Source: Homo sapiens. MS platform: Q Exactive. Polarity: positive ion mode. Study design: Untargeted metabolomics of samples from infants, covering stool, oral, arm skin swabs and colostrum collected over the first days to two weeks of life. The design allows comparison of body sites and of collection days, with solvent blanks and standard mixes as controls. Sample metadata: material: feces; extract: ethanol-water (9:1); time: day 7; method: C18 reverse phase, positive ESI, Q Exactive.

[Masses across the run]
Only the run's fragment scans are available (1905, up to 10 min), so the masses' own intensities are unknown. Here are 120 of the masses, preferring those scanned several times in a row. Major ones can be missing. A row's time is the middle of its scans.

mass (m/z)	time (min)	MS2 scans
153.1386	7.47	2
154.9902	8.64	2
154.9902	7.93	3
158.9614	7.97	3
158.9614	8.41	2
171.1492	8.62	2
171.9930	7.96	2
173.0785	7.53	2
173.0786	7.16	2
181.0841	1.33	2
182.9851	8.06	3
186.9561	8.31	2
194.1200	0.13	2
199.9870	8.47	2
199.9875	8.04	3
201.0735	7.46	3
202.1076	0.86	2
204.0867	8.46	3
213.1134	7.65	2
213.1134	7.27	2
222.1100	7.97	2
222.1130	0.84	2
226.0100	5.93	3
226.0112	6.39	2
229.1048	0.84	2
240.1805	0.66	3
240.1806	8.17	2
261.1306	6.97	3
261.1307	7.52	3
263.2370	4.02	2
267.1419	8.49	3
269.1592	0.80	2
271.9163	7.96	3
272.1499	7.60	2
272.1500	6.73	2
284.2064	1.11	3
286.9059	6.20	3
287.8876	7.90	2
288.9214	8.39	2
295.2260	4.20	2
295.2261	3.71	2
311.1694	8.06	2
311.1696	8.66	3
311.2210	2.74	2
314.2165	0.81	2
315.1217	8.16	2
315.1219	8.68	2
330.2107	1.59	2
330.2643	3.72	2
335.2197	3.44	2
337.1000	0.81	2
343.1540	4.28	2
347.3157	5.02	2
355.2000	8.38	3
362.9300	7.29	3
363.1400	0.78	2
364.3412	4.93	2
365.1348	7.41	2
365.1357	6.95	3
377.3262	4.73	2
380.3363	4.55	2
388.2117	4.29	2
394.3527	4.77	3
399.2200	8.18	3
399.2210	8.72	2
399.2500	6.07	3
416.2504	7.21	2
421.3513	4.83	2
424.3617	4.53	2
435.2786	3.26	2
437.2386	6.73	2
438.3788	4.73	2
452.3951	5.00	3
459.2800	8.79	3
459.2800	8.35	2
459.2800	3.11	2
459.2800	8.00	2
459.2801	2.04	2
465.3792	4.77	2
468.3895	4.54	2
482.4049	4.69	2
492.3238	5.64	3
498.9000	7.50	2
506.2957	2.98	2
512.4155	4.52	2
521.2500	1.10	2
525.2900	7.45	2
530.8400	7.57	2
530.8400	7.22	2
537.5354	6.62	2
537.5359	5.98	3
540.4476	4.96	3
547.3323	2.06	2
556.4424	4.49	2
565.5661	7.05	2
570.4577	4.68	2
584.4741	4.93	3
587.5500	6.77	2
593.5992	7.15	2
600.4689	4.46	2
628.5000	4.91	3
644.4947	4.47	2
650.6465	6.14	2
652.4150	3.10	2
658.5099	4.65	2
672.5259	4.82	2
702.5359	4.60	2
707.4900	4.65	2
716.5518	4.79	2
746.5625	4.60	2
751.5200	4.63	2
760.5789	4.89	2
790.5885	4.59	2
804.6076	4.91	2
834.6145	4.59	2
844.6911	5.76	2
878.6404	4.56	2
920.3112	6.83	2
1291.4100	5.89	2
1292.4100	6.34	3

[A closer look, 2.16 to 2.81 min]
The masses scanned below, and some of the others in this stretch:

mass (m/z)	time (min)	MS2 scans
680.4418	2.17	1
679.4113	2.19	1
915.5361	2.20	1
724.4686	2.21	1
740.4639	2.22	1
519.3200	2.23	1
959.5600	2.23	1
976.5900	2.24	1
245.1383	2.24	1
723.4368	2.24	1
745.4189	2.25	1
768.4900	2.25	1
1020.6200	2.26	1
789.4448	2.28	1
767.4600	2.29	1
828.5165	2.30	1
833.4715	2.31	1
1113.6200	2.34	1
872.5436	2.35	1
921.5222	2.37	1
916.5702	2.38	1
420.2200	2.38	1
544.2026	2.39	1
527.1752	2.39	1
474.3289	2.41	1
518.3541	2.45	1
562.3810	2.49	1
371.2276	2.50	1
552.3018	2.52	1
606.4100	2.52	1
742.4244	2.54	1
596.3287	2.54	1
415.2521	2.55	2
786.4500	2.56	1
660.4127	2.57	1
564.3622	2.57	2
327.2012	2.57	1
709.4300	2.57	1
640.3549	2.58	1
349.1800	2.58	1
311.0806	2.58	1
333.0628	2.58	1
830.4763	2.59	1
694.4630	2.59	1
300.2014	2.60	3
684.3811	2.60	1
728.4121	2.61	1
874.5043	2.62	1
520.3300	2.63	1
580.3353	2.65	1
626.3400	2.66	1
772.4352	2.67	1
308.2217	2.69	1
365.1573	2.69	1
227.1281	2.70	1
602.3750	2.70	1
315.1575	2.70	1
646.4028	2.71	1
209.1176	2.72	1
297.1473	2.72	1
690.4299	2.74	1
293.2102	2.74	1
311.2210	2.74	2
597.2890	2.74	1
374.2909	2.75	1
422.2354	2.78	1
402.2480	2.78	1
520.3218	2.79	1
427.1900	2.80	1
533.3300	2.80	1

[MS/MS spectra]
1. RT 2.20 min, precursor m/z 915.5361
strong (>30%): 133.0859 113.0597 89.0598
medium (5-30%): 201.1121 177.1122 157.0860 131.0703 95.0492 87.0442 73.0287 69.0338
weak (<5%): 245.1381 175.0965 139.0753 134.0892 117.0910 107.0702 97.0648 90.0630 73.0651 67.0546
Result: Fragments with one fitting formula: 89.0598 C4H9O2+, 87.0442 C4H7O2+, 73.0287 C3H5O2+, 69.0338 C4H5O+. Commonly read as 89.0598 (polyethylene glycol unit), though other structures fit. No confident formula. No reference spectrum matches.

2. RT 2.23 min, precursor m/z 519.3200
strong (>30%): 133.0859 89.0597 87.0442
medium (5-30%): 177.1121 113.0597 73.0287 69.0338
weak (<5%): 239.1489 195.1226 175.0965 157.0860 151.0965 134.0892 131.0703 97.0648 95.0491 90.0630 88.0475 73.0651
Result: Fragments with one fitting formula: 89.0597 C4H9O2+, 87.0442 C4H7O2+, 73.0287 C3H5O2+. Commonly read as 89.0597 (polyethylene glycol unit), though other structures fit. No confident formula. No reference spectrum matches.

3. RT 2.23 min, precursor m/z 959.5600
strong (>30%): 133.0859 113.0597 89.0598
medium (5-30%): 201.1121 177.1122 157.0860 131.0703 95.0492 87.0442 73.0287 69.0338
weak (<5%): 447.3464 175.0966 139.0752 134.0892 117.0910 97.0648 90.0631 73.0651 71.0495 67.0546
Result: Fragments with one fitting formula: 89.0598 C4H9O2+, 87.0442 C4H7O2+, 73.0287 C3H5O2+, 69.0338 C4H5O+. Commonly read as 89.0598 (polyethylene glycol unit), though other structures fit. No confident formula. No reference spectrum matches.

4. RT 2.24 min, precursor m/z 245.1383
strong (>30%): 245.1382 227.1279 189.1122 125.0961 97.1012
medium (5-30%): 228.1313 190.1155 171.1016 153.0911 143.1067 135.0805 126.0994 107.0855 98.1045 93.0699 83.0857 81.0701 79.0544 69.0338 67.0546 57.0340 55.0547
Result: Composition C12H21O5+; not identified further. (p = 1.00).
Annotated peaks: 55.0547: C4H7+; 57.0340: C3H5O+; 67.0546: C5H7+; 69.0338: C4H5O+; 79.0544: C6H7+; 81.0701: C6H9+; 83.0857: C6H11+; 93.0699: C7H9+; 97.1012: C7H13+; 107.0855: C8H11+; 125.0961: C8H13O+; 135.0805: C9H11O+; 143.1067: C8H15O2+; 153.0911: C9H13O2+ loss of C3H8O3; 171.1016: C9H15O3+ loss of C3H6O2; 189.1122: C9H17O4+ loss of C3H4O; 227.1279: C12H19O4+ loss of H2O; 245.1382: precursor

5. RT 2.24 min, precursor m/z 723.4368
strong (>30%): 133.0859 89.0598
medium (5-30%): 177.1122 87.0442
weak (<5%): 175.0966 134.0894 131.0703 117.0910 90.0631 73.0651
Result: C32H66O17, seen as [M+H]+; assigned to HO-PEG16-OH, OCCOCCOCCOCCOCCOCCOCCOCCOCCOCCOCCOCCOCCOCCOCCOCCO. (p = 0.95).
Annotated peaks: 87.0442: C4H7O2+; 89.0598: C4H9O2+ (piece *CCOCCO); 131.0703: C6H11O3+; 177.1122: C8H17O4+ (piece *CCOCCOCCOCCO)
Candidates for C32H66O17 [M+H]+, with the chance of each: HO-PEG16-OH, OCCOCCOCCOCCOCCOCCOCCOCCOCCOCCOCCOCCOCCOCCOCCOCCO 95%; other 5%

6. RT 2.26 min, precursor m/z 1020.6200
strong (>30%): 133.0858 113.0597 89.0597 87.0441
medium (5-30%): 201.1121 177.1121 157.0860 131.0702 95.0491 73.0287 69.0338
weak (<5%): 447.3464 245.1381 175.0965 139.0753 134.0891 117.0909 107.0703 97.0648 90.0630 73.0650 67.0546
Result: Fragments with one fitting formula: 89.0597 C4H9O2+, 87.0441 C4H7O2+, 73.0287 C3H5O2+. Commonly read as 89.0597 (polyethylene glycol unit), though other structures fit. No confident formula. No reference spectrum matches.

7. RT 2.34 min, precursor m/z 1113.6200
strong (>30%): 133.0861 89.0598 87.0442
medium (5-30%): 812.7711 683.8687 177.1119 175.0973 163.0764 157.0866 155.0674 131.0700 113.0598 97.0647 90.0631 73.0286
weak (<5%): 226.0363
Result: Fragments with one fitting formula: 157.0866 C8H13O3+, 89.0598 C4H9O2+, 87.0442 C4H7O2+, 73.0286 C3H5O2+. Commonly read as 89.0598 (polyethylene glycol unit), though other structures fit. No confident formula. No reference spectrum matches.

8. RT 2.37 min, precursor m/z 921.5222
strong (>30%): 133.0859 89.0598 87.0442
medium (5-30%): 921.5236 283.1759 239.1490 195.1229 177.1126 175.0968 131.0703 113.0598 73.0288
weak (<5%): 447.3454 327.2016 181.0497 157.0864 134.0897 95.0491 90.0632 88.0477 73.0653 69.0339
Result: Likely OCCOCCOCCOCCOCCOCCOCCOCCOCCOCCOCCOCCOCCOCCOCCOCCOCCOCCOCCOCCO (C40H82O21, [M+Na]+). This ion alone may not settle the call. (p = 0.72).
Annotated peaks: 73.0288: C3H5O2+; 87.0442: C4H7O2+; 89.0598: C4H9O2+ (piece *CCOCCO); 113.0598: C6H9O2+; 131.0703: C6H11O3+; 175.0968: C8H15O4+; 177.1126: C8H17O4+ (piece *CCOCCOCCOCCO); 195.1229: C8H19O5+ (piece *OCCOCCOCCOCCO); 239.1490: C10H23O6+ (piece *OCCOCCOCCOCCOCCO); 283.1759: C12H27O7+ (piece *OCCOCCOCCOCCOCCOCCO); 921.5236: precursor

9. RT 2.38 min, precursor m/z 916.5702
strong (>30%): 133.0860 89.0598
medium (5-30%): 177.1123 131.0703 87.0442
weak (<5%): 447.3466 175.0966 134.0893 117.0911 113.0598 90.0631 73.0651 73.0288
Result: Appears at about the same time as scan 8, and the two masses fit one molecule, C40H82O21, as [M+Na]+ there and [M+NH4]+ here. Likely OCCOCCOCCOCCOCCOCCOCCOCCOCCOCCOCCOCCOCCOCCOCCOCCOCCOCCOCCOCCO (C40H82O21, [M+NH4]+). (p = 0.77).
Annotated peaks: 87.0442: C4H7O2+; 89.0598: C4H9O2+ (piece *CCOCCO); 131.0703: C6H11O3+; 177.1123: C8H17O4+ (piece *CCOCCOCCOCCO)
Candidates for C40H82O21 [M+NH4]+, with the chance of each: OCCOCCOCCOCCOCCOCCOCCOCCOCCOCCOCCOCCOCCOCCOCCOCCOCCOCCOCCOCCO 77%; other 23%

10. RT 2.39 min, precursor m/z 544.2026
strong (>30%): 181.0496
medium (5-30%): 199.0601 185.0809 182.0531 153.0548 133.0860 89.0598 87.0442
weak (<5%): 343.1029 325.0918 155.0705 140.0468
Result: [M+NH4]+ of C24H30O13; a weak lead is COc1cc(C(=O)OCC2OC(Oc3cc(OC)c(OC)c(OC)c3)C(O)C(O)C2O)cc(OC)c1O or something close to it. (p = 0.53).
Annotated peaks: 87.0442: C4H7O2+; 89.0598: C4H9O2+; 153.0548: C8H9O3+; 155.0705: C8H11O3+; 181.0496: C9H9O4+; 185.0809: C9H13O4+; 199.0601: C9H11O5+; 325.0918: C15H17O8+
Candidates for C24H30O13 [M+NH4]+, with the chance of each: COc1cc(C(=O)OCC2OC(Oc3cc(OC)c(OC)c(OC)c3)C(O)C(O)C2O)cc(OC)c1O 38%; other 62%

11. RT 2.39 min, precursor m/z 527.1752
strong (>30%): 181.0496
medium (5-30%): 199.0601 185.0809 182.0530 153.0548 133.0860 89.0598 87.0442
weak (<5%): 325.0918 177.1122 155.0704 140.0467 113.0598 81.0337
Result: Comes out with scan 10, and the two masses fit one molecule, C24H30O13, as [M+NH4]+ there and [M+H]+ here. The ion is then C24H31O13+.
Annotated peaks: 87.0442: C4H7O2+; 89.0598: C4H9O2+; 153.0548: C8H9O3+; 155.0704: C8H11O3+; 181.0496: C9H9O4+; 185.0809: C9H13O4+; 199.0601: C9H11O5+; 325.0918: C15H17O8+
Candidates for C24H30O13 [M+H]+, with the chance of each: COc1cc(C(=O)OCC2OC(Oc3cc(OC)c(OC)c(OC)c3)C(O)C(O)C2O)cc(OC)c1O 10%; COc1cc(OC)c(OC2OC(COC(=O)c3cc(OC)c(O)c(OC)c3)C(O)C(O)C2O)c(OC)c1 (in silico) 4%; other 86%

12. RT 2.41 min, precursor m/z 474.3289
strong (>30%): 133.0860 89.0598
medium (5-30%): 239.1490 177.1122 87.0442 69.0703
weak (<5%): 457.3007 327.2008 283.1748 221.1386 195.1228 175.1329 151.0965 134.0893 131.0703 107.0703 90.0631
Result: Ion C21H48NO10+, likely [M+NH4]+ of C21H44O10; structure open. (p = 0.93). Class: Organooxygen compounds.
Annotated peaks: 69.0703: C5H9+; 87.0442: C4H7O2+; 89.0598: C4H9O2+; 177.1122: C8H17O4+; 195.1228: C8H19O5+; 239.1490: C10H23O6+; 283.1748: C12H27O7+
Candidates for C21H44O10 [M+NH4]+, with the chance of each: CCCOCCOCCOCCOCCOCCOCCOCCOCCOCCO 10%; CC(O)COC(C)COC(C)COCCOCCOCCOCCOCCOCCO (in silico) 8%; CC(CO)OCC(C)OCC(C)OCCOCCOCCOCCOCCOCCO (in silico) 7%; CC(C)OCCOCCOCCOCCOCCOCCOCCOCCOCCO 3%; other 72%

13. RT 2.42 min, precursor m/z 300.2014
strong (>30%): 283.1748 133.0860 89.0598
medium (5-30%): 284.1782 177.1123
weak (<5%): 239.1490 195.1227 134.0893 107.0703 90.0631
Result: C12H26O7, seen as [M+NH4]+; assigned to Hexaethylene glycol, OCCOCCOCCOCCOCCOCCO. (p = 0.94).
Annotated peaks: 89.0598: C4H9O2+ (piece *CCOCCO); 283.1748: C12H27O7+ loss of NH3
Candidates for C12H26O7 [M+NH4]+, with the chance of each: Hexaethylene glycol, OCCOCCOCCOCCOCCOCCO 94%; other 6%

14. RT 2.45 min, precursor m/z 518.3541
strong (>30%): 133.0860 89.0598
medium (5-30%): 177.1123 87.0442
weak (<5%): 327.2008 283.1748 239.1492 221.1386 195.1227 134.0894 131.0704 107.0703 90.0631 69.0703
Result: Ion C23H52NO11+, likely [M+NH4]+ of C23H48O11; structure open. (p = 0.94).
Annotated peaks: 69.0703: C5H9+; 87.0442: C4H7O2+; 89.0598: C4H9O2+; 177.1123: C8H17O4+; 239.1492: C10H23O6+; 283.1748: C12H27O7+

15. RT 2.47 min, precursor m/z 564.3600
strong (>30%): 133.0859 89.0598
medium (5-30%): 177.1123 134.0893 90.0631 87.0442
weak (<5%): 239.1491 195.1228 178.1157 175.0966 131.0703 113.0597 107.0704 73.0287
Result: Tentative: dodecaethylene glycol (C24H50O13, [M+NH4]+), OCCOCCOCCOCCOCCOCCOCCOCCOCCOCCOCCOCCO, or a close isomer.
Annotated peaks: 87.0442: C4H7O2+; 89.0598: C4H9O2+; 131.0703: C6H11O3+; 175.0966: C8H15O4+; 177.1123: C8H17O4+

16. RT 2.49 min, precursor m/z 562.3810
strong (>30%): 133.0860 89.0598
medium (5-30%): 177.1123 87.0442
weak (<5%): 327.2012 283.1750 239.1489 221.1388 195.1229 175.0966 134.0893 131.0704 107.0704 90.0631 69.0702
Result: Ion C25H56NO12+, likely [M+NH4]+ of C25H52O12; structure open. (p = 0.96).
Annotated peaks: 87.0442: C4H7O2+; 89.0598: C4H9O2+; 131.0704: C6H11O3+; 177.1123: C8H17O4+
Candidates for C25H52O12 [M+NH4]+, with the chance of each: CC(C)OCCOCCOCCOCCOCCOCCOCCOCCOCCOCCOCCO 6%; CCOCCOCCOCCOCCOCCOCCOCCOCCOCCOCCOCCOC 5%; CC(COCCOCCOCCOCCOCCO)OCC(C)OCC(C)OCCOCCOCCO (in silico) 4%; other 85%

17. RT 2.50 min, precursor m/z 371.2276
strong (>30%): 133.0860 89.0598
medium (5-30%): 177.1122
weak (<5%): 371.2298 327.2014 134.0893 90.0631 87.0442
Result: C16H34O9, seen as [M+H]+; assigned to Octaethylene glycol, OCCOCCOCCOCCOCCOCCOCCOCCO. (p = 0.92).
Annotated peaks: 87.0442: C4H7O2+; 89.0598: C4H9O2+ (piece *CCOCCO); 177.1122: C8H17O4+ (piece *CCOCCOCCOCCO); 371.2298: precursor
Candidates for C16H34O9 [M+H]+, with the chance of each: Octaethylene glycol, OCCOCCOCCOCCOCCOCCOCCOCCO 92%; other 8%

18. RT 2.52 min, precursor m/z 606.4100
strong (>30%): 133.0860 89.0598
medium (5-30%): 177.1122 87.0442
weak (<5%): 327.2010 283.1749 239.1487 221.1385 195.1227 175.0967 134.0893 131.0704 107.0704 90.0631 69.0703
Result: Ion C27H60NO13+, likely [M+NH4]+ of C27H56O13; structure open. (p = 0.97).
Annotated peaks: 87.0442: C4H7O2+; 89.0598: C4H9O2+; 131.0704: C6H11O3+; 177.1122: C8H17O4+

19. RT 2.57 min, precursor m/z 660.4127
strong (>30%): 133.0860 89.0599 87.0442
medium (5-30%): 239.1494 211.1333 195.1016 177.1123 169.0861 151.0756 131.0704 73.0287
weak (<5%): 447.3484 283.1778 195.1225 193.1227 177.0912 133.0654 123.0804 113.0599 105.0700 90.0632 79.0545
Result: Best ion formula, uncertain: C30H62NO14+. The call may need more than this one scan. (p = 0.82).
Annotated peaks: 73.0287: C3H5O2+; 87.0442: C4H7O2+; 89.0599: C4H9O2+; 113.0599: C6H9O2+; 131.0704: C6H11O3+; 151.0756: C9H11O2+; 169.0861: C9H13O3+; 177.1123: C8H17O4+; 195.1016: C11H15O3+; 195.1225: C8H19O5+; 211.1333: C12H19O3+; 239.1494: C10H23O6+

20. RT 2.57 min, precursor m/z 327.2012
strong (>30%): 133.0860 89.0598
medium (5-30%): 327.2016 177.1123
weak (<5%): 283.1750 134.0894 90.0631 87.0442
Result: Composition C14H31O8+; not identified further. May be an in-source fragment. (p = 1.00).
Annotated peaks: 89.0598: C4H9O2+; 177.1123: C8H17O4+; 283.1750: C12H27O7+ loss of C2H4O; 327.2016: precursor

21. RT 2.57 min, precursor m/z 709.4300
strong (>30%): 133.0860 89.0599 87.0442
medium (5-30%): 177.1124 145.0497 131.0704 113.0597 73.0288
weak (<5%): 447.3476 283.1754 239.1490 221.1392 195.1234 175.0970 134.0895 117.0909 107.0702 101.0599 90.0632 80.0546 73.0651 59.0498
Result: Fragments with one fitting formula: 89.0599 C4H9O2+, 87.0442 C4H7O2+, 73.0288 C3H5O2+. Commonly read as 89.0599 (polyethylene glycol unit), though other structures fit. Formula candidates: C42H61O9+ 0.16. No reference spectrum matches.

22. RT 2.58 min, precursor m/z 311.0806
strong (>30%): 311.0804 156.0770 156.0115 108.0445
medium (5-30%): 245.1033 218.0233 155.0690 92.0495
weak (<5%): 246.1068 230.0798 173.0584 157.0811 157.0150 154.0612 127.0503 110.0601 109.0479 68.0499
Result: [M+H]+ of Sulfadimethoxine (C12H14N4O4S); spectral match. c1(N)ccc(S(=O)(=O)Nc2cc(OC)nc(OC)n2)cc1 Could also be Sulfadoxine (COc1ncnc(NS(=O)(=O)c2ccc(N)cc2)c1OC).
Annotated peaks: 92.0495: C6H6N+; 108.0445: C6H6NO+; 110.0601: C6H8NO+; 127.0503: C5H7N2O2+; 154.0612: C6H8N3O2+; 156.0115: C6H6NO2S+; 156.0770: C6H10N3O2+; 218.0233: C6H8N3O4S+ loss of C6H7N; 245.1033: C12H13N4O2+ loss of H2O2S; 311.0804: precursor

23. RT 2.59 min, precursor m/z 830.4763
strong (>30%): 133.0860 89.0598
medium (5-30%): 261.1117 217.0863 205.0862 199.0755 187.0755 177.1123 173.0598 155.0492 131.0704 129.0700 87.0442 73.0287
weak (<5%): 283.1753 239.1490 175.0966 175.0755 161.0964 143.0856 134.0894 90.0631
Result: Fragments with one fitting formula: 129.0700 C10H9+, 89.0598 C4H9O2+, 87.0442 C4H7O2+, 73.0287 C3H5O2+. Commonly read as 89.0598 (polyethylene glycol unit), though other structures fit. No confident formula. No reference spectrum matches.

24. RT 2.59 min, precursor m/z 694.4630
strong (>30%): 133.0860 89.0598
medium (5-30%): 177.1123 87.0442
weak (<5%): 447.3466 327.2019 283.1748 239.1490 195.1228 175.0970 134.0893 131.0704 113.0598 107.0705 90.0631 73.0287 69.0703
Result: Ion C31H68NO15+, likely [M+NH4]+ of C31H64O15; structure open. (p = 0.83). Class: Organooxygen compounds.
Annotated peaks: 87.0442: C4H7O2+; 89.0598: C4H9O2+; 131.0704: C6H11O3+; 177.1123: C8H17O4+

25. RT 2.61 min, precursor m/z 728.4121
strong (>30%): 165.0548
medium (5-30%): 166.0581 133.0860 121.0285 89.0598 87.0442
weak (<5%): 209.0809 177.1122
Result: Ion C33H62NO16+, likely [M+NH4]+ of C33H58O16; structure open. (p = 0.89).
Annotated peaks: 87.0442: C4H7O2+; 89.0598: C4H9O2+; 121.0285: C7H5O2+; 165.0548: C9H9O3+

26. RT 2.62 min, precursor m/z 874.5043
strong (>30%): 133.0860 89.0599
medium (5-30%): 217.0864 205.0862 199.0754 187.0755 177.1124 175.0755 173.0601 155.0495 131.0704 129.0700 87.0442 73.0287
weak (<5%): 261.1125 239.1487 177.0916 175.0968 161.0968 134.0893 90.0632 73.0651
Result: Fragments with one fitting formula: 129.0700 C10H9+, 89.0599 C4H9O2+, 87.0442 C4H7O2+, 73.0287 C3H5O2+. Commonly read as 89.0599 (polyethylene glycol unit), though other structures fit. No confident formula. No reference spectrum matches.

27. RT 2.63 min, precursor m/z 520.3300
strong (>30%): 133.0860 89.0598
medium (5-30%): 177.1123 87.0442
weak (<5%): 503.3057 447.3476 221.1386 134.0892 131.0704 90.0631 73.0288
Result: [M+NH4]+, C22H46O12, C(COCCOCCOCCOCCOCCOCCO)OCCOCCOCCOCCO, undecaethylene glycol [level 2].
Annotated peaks: 87.0442: C4H7O2+; 89.0598: C4H9O2+ (piece *CCOCCO); 131.0704: C6H11O3+; 177.1123: C8H17O4+ (piece *CCOCCOCCOCCO); 221.1386: C10H21O5+ (piece *CCOCCOCCOCCOCCO); 503.3057: C22H47O12+ loss of NH3

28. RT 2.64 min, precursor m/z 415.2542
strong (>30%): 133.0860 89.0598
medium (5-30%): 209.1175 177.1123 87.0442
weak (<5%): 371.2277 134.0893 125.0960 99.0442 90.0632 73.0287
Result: C18H38O10, [M+H]+: Nonaethylene glycol or an isomer (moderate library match). OCCOCCOCCOCCOCCOCCOCCOCCOCCO.
Annotated peaks: 87.0442: C4H7O2+; 89.0598: C4H9O2+; 177.1123: C8H17O4+; 371.2277: C16H35O9+ loss of C2H4O

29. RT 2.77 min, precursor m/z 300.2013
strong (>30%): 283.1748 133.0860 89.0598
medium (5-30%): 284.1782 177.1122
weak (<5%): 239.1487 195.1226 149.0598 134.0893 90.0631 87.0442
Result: C12H26O7, seen as [M+NH4]+; assigned to Hexaethylene glycol, OCCOCCOCCOCCOCCOCCO. (p = 0.94).
Annotated peaks: 89.0598: C4H9O2+ (piece *CCOCCO); 283.1748: C12H27O7+ loss of NH3
Candidates for C12H26O7 [M+NH4]+, with the chance of each: Hexaethylene glycol, OCCOCCOCCOCCOCCOCCO 94%; other 6%

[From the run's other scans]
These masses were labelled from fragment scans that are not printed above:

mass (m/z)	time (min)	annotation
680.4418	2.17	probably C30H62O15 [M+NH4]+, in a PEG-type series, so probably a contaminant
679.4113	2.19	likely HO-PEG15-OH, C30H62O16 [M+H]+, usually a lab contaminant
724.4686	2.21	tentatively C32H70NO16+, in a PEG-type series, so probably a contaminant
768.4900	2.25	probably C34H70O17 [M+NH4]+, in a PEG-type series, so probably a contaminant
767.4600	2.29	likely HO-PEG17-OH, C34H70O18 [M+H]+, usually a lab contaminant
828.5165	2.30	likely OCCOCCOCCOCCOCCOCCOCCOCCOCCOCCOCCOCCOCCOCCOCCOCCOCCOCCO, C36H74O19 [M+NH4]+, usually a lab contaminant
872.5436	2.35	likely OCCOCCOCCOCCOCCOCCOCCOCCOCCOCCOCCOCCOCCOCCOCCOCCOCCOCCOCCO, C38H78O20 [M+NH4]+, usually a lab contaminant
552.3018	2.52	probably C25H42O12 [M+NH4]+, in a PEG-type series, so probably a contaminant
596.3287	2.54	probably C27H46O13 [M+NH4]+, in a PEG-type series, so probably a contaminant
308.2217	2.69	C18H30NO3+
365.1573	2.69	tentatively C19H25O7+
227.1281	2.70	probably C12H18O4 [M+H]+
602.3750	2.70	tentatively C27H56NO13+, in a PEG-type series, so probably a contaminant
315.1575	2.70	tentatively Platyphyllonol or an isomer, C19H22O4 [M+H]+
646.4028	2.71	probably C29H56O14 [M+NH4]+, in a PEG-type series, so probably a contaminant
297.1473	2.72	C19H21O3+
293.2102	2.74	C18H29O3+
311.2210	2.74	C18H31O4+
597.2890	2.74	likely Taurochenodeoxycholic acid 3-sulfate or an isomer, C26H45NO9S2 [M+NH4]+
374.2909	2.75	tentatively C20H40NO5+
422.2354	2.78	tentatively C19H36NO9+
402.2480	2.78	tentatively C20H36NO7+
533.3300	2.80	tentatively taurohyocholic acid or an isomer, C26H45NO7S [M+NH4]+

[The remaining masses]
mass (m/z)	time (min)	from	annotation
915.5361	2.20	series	likely an ethoxylated polymer, one of a series 44.026 Da apart in neutral mass
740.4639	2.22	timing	probably [M+NH4]+ of the molecule that gives 723.4368 (HO-PEG16-OH), usually a lab contaminant
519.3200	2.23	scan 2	unassigned
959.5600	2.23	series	likely an ethoxylated polymer, one of a series 44.026 Da apart in neutral mass
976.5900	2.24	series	likely an ethoxylated polymer, one of a series 44.026 Da apart in neutral mass
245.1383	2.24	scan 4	C12H21O5+
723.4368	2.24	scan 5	HO-PEG16-OH, C32H66O17 [M+H]+, usually a lab contaminant
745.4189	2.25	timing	probably [M+Na]+ of the molecule that gives 723.4368 (HO-PEG16-OH), usually a lab contaminant
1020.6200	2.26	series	likely an ethoxylated polymer, one of a series 44.026 Da apart in neutral mass
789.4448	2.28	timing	probably [M+Na]+ of the molecule that gives 767.4600 (likely HO-PEG17-OH), usually a lab contaminant
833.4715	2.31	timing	probably [M+Na]+ of the molecule that gives 828.5165 (C36H74O19), usually a lab contaminant
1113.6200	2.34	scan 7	unassigned
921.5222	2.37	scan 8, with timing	probably [M+Na]+ of the molecule that gives 916.5702 (C40H82O21), usually a lab contaminant
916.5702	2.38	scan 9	likely OCCOCCOCCOCCOCCOCCOCCOCCOCCOCCOCCOCCOCCOCCOCCOCCOCCOCCOCCOCCO, C40H82O21 [M+NH4]+, usually a lab contaminant
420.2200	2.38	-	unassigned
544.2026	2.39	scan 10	tentatively COc1cc(C(=O)OCC2OC(Oc3cc(OC)c(OC)c(OC)c3)C(O)C(O)C2O)cc(OC)c1O or an isomer, C24H30O13 [M+NH4]+
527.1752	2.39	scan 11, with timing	probably [M+H]+ of the molecule that gives 544.2026 (C24H30O13)
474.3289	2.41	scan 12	probably C21H44O10 [M+NH4]+, in a PEG-type series, so probably a contaminant
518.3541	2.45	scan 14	probably C23H48O11 [M+NH4]+, in a PEG-type series, so probably a contaminant
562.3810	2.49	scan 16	probably C25H52O12 [M+NH4]+, in a PEG-type series, so probably a contaminant
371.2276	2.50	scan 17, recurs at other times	Octaethylene glycol, C16H34O9 [M+H]+, usually a lab contaminant (perhaps background, or a peak's tail)
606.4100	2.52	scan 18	probably C27H56O13 [M+NH4]+, in a PEG-type series, so probably a contaminant
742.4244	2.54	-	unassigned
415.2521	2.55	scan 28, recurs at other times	tentatively Nonaethylene glycol or an isomer, C18H38O10 [M+H]+, usually a lab contaminant (perhaps background, or a peak's tail)
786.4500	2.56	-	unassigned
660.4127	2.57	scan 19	tentatively C30H62NO14+
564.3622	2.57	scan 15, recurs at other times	tentatively dodecaethylene glycol or an isomer, C24H50O13 [M+NH4]+, usually a lab contaminant (perhaps background, or a peak's tail)
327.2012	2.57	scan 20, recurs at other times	C14H31O8+ (perhaps background, or a peak's tail)
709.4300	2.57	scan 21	unassigned
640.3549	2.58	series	likely an ethoxylated polymer, one of a series 44.026 Da apart in neutral mass
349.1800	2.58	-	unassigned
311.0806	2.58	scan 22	putatively Sulfadimethoxine or an isomer, C12H14N4O4S [M+H]+, often an added standard
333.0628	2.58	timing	probably [M+Na]+ of the molecule that gives 311.0806 (putatively Sulfadimethoxine or an isomer), often an added standard
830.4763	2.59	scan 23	unassigned
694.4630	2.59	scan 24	probably C31H64O15 [M+NH4]+, in a PEG-type series, so probably a contaminant
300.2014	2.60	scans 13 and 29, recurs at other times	Hexaethylene glycol, C12H26O7 [M+NH4]+, usually a lab contaminant (perhaps background, or a peak's tail)
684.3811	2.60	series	likely an ethoxylated polymer, one of a series 44.026 Da apart in neutral mass
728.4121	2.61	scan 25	probably C33H58O16 [M+NH4]+, in a PEG-type series, so probably a contaminant
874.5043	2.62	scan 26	unassigned
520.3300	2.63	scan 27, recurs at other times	putatively undecaethylene glycol, C22H46O12 [M+NH4]+, usually a lab contaminant (perhaps background, or a peak's tail)
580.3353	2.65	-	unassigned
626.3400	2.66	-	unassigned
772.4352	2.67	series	likely an ethoxylated polymer, one of a series 44.026 Da apart in neutral mass
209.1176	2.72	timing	probably [M+H-H2O]+ of the molecule that gives 227.1281 (C12H18O4)
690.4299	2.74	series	likely an ethoxylated polymer, one of a series 44.026 Da apart in neutral mass
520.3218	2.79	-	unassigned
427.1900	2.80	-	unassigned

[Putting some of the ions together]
- At 2.24 min, 3 masses probably come from one molecule, HO-PEG16-OH (C32H66O17), usually a lab contaminant: 723.4368 [M+H]+, 745.4189 [M+Na]+ and 740.4639 [M+NH4]+.
- At 2.29 min, 2 masses probably come from one molecule, likely HO-PEG17-OH (C34H70O18), usually a lab contaminant: 767.4600 [M+H]+ and 789.4448 [M+Na]+.
- At 2.30 min, 2 masses probably come from one molecule, likely OCCOCCOCCOCCOCCOCCOCCOCCOCCOCCOCCOCCOCCOCCOCCOCCOCCOCCO (C36H74O19), usually a lab contaminant: 828.5165 [M+NH4]+ and 833.4715 [M+Na]+.
- At 2.38 min, 2 masses probably come from one molecule, likely OCCOCCOCCOCCOCCOCCOCCOCCOCCOCCOCCOCCOCCOCCOCCOCCOCCOCCOCCOCCO (C40H82O21), usually a lab contaminant: 916.5702 [M+NH4]+ and 921.5222 [M+Na]+.
- At 2.39 min, 2 masses probably come from one molecule, tentatively COc1cc(C(=O)OCC2OC(Oc3cc(OC)c(OC)c(OC)c3)C(O)C(O)C2O)cc(OC)c1O or an isomer (C24H30O13): 544.2026 [M+NH4]+ and 527.1752 [M+H]+.
- At 2.58 min, 2 masses probably come from one molecule, putatively Sulfadimethoxine or an isomer (C12H14N4O4S), often an added standard: 311.0806 [M+H]+ and 333.0628 [M+Na]+.
- At 2.70 min, 2 masses probably come from one molecule, C12H18O4: 227.1281 [M+H]+ and 209.1176 [M+H-H2O]+.